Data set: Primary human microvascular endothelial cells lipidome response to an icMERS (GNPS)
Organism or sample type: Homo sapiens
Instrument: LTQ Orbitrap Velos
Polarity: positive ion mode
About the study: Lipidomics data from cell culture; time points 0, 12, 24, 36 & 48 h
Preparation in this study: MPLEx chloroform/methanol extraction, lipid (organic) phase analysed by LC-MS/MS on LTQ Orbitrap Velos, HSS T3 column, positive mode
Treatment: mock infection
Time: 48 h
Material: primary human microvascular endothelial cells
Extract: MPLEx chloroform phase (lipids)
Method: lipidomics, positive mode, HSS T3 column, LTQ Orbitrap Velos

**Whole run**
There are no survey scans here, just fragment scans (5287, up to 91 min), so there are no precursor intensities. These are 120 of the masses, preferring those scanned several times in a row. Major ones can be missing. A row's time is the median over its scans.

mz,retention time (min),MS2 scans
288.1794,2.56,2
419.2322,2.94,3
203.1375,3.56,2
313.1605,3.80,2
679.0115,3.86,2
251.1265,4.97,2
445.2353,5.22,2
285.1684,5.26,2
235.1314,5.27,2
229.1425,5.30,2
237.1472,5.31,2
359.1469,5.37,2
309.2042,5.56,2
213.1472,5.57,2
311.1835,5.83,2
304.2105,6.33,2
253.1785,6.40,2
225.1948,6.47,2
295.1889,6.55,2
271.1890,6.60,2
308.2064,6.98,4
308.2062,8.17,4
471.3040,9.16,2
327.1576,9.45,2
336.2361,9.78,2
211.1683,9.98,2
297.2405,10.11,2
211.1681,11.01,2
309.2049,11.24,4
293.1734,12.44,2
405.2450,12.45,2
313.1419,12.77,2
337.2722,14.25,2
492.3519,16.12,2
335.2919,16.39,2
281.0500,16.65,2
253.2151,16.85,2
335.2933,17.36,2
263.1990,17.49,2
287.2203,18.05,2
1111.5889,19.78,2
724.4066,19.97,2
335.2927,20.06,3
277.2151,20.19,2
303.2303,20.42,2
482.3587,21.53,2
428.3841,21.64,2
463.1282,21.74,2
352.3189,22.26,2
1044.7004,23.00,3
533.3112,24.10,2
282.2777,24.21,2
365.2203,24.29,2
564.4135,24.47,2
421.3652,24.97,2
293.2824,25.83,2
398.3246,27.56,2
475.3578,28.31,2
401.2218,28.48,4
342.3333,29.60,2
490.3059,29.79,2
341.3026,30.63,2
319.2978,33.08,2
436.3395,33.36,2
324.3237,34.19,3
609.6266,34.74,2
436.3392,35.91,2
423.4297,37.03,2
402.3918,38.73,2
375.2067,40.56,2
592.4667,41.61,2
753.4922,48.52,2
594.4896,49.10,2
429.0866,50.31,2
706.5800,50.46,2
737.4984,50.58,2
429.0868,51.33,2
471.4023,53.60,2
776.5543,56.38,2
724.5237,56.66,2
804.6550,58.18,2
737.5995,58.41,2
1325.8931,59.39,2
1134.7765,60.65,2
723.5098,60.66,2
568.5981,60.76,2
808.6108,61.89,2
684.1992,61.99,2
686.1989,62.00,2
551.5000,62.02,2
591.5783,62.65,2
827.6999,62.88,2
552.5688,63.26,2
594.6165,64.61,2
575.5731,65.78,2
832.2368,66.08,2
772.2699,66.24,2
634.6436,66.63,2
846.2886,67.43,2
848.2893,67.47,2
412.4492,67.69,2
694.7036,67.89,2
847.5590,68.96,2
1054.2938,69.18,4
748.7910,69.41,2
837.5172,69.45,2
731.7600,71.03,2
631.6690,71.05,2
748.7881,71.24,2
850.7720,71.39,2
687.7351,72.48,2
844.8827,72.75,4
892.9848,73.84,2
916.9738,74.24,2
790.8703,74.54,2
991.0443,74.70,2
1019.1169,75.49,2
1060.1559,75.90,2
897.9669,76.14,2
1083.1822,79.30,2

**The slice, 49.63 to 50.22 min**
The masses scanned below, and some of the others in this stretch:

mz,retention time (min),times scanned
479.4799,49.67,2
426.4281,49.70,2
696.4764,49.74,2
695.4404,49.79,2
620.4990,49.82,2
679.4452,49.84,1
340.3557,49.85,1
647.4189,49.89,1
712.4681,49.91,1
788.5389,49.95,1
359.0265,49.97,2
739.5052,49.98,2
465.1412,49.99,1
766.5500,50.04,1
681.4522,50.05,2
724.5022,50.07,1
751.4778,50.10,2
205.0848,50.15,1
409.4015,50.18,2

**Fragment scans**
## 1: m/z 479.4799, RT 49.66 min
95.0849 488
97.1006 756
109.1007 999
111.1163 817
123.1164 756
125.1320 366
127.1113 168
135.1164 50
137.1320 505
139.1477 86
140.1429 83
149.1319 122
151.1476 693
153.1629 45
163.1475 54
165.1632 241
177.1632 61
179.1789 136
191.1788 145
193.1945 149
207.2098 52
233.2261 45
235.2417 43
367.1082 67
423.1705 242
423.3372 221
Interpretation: Tentatively the lipid FA 32:1 (C32H62O2, [M+H]+). A better scan would help confirm this.

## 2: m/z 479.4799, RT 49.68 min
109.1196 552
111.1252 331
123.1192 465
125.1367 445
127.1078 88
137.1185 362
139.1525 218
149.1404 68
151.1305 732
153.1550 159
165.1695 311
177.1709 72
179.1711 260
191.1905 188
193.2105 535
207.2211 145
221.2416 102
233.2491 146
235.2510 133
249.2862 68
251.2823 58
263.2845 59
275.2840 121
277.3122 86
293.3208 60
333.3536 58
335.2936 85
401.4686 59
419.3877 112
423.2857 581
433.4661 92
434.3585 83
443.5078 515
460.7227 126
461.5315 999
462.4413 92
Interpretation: Tentative composition C32H63O2+. A better scan would help confirm this. Much of the strong signal is not assigned to this ion.

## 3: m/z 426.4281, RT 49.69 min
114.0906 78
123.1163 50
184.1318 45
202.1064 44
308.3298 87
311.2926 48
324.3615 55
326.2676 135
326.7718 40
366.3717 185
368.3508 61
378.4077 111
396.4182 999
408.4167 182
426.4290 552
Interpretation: Ion C27H56NO2+, likely [M+H]+ of C27H55NO2; structure open.

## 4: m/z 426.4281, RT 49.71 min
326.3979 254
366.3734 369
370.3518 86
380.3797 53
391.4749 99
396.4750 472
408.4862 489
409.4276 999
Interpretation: Tentative composition C27H56NO2+.

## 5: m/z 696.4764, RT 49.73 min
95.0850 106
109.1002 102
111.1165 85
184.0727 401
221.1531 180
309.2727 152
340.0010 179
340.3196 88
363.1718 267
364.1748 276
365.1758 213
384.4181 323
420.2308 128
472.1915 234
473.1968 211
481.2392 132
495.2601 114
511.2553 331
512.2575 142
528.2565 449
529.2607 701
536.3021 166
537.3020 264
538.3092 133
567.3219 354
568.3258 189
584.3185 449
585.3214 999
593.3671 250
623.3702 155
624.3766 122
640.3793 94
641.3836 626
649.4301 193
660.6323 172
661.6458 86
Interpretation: By mass alone: 111.1165 C8H15+, 109.1002 C8H13+, 95.0850 C7H11+.

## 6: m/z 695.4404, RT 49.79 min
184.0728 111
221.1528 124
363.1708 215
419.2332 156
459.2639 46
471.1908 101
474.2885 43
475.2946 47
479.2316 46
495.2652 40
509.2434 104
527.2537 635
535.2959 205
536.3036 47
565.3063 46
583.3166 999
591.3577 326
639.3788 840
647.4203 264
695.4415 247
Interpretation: Candidate ion formulas, none certain: C42H64O6P+ 0.26. Neutral losses: C4H8 to 639.3788.

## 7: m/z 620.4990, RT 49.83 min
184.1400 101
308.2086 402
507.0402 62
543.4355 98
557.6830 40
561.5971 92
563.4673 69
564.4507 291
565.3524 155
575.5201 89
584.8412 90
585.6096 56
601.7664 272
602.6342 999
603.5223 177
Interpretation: Composition C34H71NO6P+; not identified further. A better scan would help confirm this.

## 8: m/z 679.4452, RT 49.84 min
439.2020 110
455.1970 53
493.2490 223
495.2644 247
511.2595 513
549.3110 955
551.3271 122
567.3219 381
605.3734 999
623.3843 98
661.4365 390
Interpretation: Candidate ion formulas, none certain: C42H64O5P+ 0.44; C32H63N4O11+ 0.16. Neutral losses: H2O to 661.4365.

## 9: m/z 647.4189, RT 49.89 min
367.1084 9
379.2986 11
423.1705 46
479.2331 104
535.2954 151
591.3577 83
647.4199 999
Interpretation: Candidate ion formulas, none certain: C30H63O14+ 0.75. Top candidate: [M+H]+ of C30H62O14. If C30H63O14+: assigned ions: 591.3577 C26H55O14+, 535.2954 C22H47O14+, 479.2331 C18H39O14+. Neutral losses: C4H8 to 591.3577.

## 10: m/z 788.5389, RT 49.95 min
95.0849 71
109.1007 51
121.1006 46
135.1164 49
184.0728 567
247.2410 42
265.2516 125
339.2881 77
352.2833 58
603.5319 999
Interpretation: phosphatidylserine; PS 36:2; C42H78NO10P; [M+H]+.

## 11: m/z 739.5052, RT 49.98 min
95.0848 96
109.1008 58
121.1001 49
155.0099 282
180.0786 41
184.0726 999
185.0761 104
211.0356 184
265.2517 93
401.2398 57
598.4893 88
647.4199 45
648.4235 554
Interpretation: By mass alone: 109.1008 C8H13+, 95.0848 C7H11+.

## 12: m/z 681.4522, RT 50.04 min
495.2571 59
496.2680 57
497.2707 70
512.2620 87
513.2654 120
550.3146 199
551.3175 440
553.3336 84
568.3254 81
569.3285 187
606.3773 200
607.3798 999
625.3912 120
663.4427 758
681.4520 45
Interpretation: Neutral losses: H2O to 663.4427, C4H8 to 625.3912.

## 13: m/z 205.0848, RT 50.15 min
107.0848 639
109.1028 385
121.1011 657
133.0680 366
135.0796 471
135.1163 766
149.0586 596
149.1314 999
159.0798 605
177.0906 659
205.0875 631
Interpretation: Assigned product ions: 177.0906 C11H13O2+, 121.1011 C9H13+. Tentative composition C12H13O3+.

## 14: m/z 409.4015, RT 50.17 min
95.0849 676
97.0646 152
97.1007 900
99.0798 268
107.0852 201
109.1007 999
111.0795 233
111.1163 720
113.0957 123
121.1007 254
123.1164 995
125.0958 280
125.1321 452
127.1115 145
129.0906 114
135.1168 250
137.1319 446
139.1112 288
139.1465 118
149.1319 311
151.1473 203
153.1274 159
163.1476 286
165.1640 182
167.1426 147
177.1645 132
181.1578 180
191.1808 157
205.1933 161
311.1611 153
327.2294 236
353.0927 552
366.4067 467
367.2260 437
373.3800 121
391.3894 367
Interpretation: Ion C27H53O2+, likely [M+H]+ of C27H52O2; structure open.

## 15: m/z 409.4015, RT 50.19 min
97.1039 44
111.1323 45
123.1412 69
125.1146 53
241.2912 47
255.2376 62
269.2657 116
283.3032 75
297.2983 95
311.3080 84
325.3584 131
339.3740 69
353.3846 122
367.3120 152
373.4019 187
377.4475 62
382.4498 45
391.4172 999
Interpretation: Composition C27H53O2+; not identified further. A better scan would help confirm this.

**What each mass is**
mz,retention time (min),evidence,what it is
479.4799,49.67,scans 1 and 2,"tentatively FA 32:1, C32H62O2 [M+H]+"
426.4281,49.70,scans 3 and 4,probably C27H55NO2 [M+H]+
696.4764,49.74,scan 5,not assigned
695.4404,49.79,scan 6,not assigned
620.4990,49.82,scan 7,probably C34H71NO6P+
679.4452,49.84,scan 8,not assigned
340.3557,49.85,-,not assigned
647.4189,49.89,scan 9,not assigned
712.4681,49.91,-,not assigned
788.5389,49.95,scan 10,"PS 36:2, C42H78NO10P [M+H]+"
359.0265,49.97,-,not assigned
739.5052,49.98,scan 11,not assigned
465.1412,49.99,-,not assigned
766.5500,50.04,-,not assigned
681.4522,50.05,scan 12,not assigned
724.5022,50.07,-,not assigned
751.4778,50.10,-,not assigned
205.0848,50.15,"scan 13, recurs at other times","tentatively C12H13O3+ (perhaps background, or a peak's tail)"
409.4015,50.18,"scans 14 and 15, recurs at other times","probably C27H52O2 [M+H]+ (perhaps background, or a peak's tail)"